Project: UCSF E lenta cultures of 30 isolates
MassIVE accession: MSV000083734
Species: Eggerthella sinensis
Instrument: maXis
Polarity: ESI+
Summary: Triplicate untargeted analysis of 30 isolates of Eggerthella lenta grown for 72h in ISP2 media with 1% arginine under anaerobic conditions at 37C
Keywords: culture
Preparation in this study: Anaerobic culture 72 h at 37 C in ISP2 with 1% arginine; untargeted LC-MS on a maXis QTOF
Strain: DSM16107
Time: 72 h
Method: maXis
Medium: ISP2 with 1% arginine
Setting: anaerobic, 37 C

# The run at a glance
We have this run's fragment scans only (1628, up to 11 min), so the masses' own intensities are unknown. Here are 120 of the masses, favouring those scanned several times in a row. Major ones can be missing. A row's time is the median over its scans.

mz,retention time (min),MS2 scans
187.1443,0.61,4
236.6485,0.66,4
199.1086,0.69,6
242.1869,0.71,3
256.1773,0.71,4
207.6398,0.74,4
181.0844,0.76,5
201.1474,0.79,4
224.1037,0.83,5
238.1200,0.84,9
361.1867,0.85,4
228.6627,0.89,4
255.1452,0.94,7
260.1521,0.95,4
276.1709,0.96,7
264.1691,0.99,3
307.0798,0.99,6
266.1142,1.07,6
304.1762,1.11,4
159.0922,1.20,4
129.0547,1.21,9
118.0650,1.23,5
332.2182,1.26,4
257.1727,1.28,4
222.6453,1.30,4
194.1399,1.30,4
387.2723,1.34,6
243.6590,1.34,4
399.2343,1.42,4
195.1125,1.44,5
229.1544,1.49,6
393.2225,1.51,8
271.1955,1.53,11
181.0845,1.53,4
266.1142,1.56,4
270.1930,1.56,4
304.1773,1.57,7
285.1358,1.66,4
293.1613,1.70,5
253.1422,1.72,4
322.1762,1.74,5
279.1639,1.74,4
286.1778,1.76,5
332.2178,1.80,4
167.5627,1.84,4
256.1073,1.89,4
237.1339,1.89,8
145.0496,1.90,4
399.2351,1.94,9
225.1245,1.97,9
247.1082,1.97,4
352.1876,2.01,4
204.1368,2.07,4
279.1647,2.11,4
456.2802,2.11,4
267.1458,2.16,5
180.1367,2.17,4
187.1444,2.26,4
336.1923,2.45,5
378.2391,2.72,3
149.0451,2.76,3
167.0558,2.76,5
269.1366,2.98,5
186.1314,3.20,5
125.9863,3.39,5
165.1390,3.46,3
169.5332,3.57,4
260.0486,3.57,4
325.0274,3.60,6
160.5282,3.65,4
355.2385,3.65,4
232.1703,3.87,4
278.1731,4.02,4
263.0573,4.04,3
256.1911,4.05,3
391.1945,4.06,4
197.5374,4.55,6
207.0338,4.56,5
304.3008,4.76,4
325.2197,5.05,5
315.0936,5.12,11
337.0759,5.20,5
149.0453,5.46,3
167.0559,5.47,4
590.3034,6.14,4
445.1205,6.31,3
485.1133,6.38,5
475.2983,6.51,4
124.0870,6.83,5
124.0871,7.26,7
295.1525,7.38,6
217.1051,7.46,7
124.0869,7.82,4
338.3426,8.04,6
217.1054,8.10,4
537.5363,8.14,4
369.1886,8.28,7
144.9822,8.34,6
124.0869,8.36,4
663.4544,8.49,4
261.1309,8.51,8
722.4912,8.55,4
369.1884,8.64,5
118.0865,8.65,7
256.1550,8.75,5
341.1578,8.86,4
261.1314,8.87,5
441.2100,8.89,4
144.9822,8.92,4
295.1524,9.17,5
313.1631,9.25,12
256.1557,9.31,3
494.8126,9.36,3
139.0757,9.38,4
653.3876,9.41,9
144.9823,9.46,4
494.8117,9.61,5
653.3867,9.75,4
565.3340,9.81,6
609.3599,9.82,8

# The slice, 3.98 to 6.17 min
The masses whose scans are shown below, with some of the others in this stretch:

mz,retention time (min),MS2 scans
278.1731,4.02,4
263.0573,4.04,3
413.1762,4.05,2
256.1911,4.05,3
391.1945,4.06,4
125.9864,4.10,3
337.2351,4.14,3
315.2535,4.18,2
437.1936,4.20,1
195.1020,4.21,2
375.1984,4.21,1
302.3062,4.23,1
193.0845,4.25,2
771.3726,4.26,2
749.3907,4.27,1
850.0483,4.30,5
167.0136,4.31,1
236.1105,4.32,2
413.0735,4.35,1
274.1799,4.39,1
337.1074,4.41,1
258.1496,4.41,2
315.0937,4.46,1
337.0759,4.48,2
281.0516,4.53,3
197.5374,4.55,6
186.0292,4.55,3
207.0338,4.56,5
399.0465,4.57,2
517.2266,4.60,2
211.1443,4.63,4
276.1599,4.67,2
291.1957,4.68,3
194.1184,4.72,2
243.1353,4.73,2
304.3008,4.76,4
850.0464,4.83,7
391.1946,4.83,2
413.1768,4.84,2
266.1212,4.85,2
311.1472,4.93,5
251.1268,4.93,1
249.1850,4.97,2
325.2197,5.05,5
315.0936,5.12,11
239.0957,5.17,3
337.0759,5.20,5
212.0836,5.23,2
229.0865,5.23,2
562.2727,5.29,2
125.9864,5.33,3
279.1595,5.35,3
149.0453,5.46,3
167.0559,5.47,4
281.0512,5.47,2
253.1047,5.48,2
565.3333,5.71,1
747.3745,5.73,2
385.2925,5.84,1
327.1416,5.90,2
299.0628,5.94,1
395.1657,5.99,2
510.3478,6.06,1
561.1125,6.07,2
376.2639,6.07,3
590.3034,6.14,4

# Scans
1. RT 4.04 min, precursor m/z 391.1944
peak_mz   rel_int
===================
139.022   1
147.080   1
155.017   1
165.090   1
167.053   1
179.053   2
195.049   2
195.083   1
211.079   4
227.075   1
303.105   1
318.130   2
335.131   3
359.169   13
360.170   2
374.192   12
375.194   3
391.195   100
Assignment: Neutral losses: CH4O to 359.169, C4H8 to 335.131. No confident formula. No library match.

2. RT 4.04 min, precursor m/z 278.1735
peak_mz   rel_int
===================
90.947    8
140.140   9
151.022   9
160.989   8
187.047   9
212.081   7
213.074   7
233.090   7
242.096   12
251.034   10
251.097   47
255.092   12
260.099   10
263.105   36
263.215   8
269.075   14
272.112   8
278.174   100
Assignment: Ion formula C14H25NNaO3+; adduct and structure open. Another ion of the same compound would help confirm this. Much of the strong signal is not assigned to this ion.

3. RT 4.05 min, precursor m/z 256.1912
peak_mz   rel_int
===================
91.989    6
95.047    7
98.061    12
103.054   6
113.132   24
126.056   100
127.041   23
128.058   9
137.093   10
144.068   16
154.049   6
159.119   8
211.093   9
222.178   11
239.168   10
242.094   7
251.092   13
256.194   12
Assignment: Likely formula C14H25NO3 ([M+H]+, ion C14H26NO3+).
Peak assignments:
  256.194: C14H26NO3+ (precursor)
  126.056: C6H8NO2+
  113.132: C8H17+
  103.054: C8H7+
  98.061: C5H8NO+

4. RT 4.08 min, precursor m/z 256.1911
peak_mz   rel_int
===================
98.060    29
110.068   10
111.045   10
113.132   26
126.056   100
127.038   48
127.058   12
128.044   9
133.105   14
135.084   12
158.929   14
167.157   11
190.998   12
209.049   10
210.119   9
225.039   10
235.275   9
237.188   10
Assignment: Likely formula C14H25NO3 ([M+H]+, ion C14H26NO3+).
Peak assignments:
  126.056: C6H8NO2+
  113.132: C8H17+
  111.045: C6H7O2+
  98.060: C5H8NO+

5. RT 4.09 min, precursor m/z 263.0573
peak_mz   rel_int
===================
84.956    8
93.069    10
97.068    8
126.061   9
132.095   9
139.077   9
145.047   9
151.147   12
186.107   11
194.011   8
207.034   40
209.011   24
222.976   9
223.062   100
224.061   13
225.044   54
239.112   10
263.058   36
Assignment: Likely siloxane background ion. This scan alone may not settle the call.

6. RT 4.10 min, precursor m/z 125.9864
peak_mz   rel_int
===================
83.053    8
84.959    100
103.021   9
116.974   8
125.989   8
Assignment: Likely inorganic or metal-containing ion.

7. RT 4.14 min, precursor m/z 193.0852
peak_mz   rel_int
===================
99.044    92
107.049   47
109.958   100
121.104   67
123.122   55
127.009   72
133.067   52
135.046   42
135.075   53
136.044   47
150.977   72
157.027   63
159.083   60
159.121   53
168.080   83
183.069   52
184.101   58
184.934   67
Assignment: Ion formula probably C11H13O3+. This spectrum alone may not be enough to confirm it. Much of the strong signal is not assigned to this ion.

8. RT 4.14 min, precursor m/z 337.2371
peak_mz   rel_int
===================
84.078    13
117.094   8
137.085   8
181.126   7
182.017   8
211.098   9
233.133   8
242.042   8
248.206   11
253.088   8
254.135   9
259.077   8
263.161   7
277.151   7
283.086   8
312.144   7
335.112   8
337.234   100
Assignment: Ion formula probably C18H34NaO4+. Another ion of the same compound would help confirm this.

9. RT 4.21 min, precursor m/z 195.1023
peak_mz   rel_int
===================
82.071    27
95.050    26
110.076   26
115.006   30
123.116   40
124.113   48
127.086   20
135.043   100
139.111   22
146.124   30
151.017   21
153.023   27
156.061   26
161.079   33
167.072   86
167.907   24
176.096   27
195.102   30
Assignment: Ion formula C11H15O3+; adduct and structure open. This scan alone may not settle the call.

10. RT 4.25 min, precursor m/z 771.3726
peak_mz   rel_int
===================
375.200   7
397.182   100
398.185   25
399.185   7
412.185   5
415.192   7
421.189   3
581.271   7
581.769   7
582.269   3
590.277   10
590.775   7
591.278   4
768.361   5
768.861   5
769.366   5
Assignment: Ion formula probably C44H60NaO6S2+.
Peak assignments:
  590.277: C32H46O6S2+•

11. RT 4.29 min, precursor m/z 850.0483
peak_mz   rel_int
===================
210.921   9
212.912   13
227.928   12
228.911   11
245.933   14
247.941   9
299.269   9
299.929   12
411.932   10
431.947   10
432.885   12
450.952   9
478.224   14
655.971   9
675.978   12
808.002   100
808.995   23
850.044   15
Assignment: Neutral losses: C3H6 to 808.002. No confident formula. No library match.

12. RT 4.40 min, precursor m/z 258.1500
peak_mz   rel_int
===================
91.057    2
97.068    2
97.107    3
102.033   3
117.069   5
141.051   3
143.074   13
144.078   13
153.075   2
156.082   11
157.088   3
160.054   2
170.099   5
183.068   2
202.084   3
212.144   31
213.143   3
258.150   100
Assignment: Likely formula C16H19NO2 ([M+H]+, ion C16H20NO2+).
Peak assignments:
  258.150: C16H20NO2+ (precursor)
  212.144: C15H18N+ (loss of CH2O2)
  157.088: C11H11N+•
  143.074: C10H9N+•

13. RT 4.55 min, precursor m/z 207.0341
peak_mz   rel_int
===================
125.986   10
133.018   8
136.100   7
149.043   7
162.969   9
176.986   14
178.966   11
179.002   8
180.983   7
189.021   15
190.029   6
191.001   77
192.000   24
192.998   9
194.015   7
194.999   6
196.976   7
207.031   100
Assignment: Neutral losses: C2H4 to 179.002. No confident formula. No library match.

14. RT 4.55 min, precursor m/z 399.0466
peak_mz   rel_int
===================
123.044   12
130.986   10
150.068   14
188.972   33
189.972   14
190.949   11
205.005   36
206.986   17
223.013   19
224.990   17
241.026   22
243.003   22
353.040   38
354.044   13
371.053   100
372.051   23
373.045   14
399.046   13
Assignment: Neutral losses: CO to 371.053, CH2O2 to 353.040, C6H8O6 to 223.013. No confident formula. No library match.

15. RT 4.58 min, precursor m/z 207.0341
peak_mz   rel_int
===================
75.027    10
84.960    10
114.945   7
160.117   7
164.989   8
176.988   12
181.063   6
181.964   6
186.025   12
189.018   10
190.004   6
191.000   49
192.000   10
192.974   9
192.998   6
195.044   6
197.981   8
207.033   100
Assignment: No confident formula. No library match.

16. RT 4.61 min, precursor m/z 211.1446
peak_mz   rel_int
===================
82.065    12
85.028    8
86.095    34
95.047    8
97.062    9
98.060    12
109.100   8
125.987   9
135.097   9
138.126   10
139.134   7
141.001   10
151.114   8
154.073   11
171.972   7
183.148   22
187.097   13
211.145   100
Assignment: Ion formula probably C11H19N2O2+.

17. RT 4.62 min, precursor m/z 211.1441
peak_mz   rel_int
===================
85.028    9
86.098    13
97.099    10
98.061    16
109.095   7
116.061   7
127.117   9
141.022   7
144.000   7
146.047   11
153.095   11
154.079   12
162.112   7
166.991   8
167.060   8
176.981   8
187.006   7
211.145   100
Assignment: Ion formula C11H19N2O2+; adduct and structure open. This scan alone may not settle the call.

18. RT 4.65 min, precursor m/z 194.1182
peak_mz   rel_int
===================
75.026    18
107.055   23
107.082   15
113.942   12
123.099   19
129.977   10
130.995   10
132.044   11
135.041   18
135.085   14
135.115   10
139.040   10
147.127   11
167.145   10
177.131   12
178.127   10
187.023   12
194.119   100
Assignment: Ion formula probably C11H16NO2+. This scan alone may not settle the call. Much of the strong signal is not assigned to this ion.

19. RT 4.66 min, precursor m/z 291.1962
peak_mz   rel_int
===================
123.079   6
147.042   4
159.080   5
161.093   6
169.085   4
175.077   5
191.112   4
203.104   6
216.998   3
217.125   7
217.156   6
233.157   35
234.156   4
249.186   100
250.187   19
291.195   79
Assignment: Ion formula C18H27O3+; adduct and structure open. This scan alone may not settle the call.
Peak assignments:
  291.195: C18H27O3+ (precursor)
  249.186: C16H25O2+ (loss of C2H2O)
  169.085: C9H13O3+
  159.080: C11H11O+

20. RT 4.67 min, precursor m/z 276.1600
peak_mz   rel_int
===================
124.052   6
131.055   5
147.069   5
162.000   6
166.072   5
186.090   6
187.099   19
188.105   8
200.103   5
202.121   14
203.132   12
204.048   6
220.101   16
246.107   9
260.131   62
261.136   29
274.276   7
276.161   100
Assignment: Ion formula probably C16H22NO3+.

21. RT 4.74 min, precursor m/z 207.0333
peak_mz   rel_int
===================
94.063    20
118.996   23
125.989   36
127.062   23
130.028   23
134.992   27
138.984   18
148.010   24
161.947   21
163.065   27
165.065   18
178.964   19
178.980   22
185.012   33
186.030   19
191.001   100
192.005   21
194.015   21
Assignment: No confident formula. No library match.

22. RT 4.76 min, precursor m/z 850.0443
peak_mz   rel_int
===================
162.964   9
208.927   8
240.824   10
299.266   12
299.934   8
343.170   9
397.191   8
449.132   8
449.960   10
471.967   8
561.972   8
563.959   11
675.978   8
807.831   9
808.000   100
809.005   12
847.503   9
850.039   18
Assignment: Neutral losses: C3H6 to 808.000. No confident formula. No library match.

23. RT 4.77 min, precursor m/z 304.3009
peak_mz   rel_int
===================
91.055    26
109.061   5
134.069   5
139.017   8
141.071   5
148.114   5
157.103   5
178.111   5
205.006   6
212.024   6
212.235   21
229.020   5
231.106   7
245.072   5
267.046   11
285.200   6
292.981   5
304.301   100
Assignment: Ion formula probably C21H38N+.

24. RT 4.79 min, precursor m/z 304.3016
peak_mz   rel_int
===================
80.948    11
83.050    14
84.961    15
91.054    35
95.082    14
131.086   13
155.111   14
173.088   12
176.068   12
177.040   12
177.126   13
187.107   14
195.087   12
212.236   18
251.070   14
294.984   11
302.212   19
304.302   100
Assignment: Ion formula C21H38N+; adduct and structure open. This scan alone may not settle the call. Much of the strong signal is not assigned to this ion.

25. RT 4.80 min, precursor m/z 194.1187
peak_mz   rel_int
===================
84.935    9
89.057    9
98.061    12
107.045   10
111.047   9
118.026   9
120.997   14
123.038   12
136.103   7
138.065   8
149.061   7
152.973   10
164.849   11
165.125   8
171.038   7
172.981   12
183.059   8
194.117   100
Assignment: Ion formula probably C11H16NO2+. This scan alone may not settle the call.

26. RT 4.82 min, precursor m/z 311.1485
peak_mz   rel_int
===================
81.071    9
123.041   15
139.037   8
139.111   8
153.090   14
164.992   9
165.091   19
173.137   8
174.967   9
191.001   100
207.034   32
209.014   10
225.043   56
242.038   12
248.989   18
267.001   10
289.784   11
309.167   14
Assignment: Likely siloxane background ion. This scan alone may not settle the call.

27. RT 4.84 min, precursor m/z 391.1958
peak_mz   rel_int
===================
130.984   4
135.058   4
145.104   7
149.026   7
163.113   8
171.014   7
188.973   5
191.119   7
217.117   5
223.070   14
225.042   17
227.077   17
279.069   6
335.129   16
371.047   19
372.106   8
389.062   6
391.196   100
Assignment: No confident formula. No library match.

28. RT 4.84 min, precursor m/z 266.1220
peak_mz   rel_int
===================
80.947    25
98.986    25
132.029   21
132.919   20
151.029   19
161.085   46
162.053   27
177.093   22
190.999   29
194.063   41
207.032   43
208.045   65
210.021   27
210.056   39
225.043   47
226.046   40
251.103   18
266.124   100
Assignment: No confident formula. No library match.

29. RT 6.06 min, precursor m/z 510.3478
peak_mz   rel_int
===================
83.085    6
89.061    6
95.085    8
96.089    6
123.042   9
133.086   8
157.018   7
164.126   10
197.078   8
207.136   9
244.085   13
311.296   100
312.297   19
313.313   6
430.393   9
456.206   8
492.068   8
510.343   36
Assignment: By mass alone: 83.085 C6H11+. No confident formula. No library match.

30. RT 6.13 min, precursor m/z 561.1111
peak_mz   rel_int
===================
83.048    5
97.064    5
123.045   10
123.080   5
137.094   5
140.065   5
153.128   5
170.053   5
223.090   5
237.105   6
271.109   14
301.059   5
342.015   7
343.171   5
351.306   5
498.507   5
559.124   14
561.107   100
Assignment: By mass alone: 153.128 C10H17O+, 123.045 C7H7O2+. No confident formula. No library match.

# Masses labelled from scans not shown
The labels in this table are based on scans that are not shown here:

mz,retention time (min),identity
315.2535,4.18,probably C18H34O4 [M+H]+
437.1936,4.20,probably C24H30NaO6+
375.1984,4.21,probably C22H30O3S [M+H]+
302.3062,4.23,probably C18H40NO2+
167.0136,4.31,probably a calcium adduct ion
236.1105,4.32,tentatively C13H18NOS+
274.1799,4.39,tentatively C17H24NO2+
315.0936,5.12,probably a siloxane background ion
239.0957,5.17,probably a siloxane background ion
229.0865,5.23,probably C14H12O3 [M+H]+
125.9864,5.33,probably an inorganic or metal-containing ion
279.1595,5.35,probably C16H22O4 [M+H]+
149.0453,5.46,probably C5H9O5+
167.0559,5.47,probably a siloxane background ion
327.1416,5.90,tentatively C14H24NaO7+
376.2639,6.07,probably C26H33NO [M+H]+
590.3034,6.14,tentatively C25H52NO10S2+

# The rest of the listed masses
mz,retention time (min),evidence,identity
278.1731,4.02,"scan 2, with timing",probably [M+Na]+ of the molecule that gives 256.1911 (C14H25NO3)
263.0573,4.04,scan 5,probably a siloxane background ion
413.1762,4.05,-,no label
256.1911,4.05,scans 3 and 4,probably C14H25NO3 [M+H]+
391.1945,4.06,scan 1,no label
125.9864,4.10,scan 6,probably an inorganic or metal-containing ion
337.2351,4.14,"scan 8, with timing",probably [M+Na]+ of the molecule that gives 315.2535 (C18H34O4)
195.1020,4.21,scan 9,probably C11H15O3+
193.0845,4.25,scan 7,tentatively C11H13O3+ (the spectrum may be mixed)
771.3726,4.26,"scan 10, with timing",probably [2M+Na]+ of the molecule that gives 375.1984 (C22H30O3S)
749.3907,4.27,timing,probably [2M+H]+ of the molecule that gives 375.1984 (C22H30O3S)
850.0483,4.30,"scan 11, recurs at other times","no label (perhaps background, or a peak's tail)"
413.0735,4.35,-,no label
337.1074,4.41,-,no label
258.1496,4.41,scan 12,probably C16H19NO2 [M+H]+
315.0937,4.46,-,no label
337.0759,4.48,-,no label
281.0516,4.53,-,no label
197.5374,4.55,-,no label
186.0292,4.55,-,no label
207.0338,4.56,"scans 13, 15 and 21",no label
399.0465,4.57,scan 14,no label
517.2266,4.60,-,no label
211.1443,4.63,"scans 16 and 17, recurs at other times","tentatively C11H19N2O2+ (perhaps background, or a peak's tail)"
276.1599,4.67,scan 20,tentatively C16H22NO3+
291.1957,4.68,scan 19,probably C18H27O3+
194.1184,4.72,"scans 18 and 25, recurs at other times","tentatively C11H16NO2+ (the spectrum may be mixed) (perhaps background, or a peak's tail)"
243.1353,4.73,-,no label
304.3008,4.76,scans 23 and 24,tentatively C21H38N+
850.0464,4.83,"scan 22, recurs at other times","no label (perhaps background, or a peak's tail)"
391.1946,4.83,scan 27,no label
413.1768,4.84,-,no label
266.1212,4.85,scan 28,no label
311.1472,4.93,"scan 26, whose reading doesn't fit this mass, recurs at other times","no label (perhaps background, or a peak's tail)"
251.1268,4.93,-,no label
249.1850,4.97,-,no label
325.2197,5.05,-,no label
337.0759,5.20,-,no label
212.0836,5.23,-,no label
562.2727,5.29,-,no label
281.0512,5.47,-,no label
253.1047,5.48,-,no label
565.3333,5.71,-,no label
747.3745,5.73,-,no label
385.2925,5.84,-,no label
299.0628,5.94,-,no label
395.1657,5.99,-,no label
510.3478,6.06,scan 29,no label
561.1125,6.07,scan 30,no label

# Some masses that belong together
- At 4.05 min, 2 masses probably come from one molecule, C14H25NO3: 256.1911 [M+H]+ and 278.1731 [M+Na]+.
- At 4.18 min, 2 masses probably come from one molecule, C18H34O4: 315.2535 [M+H]+ and 337.2351 [M+Na]+.
- At 4.21 min, 3 masses probably come from one molecule, C22H30O3S: 375.1984 [M+H]+, 749.3907 [2M+H]+ and 771.3726 [2M+Na]+.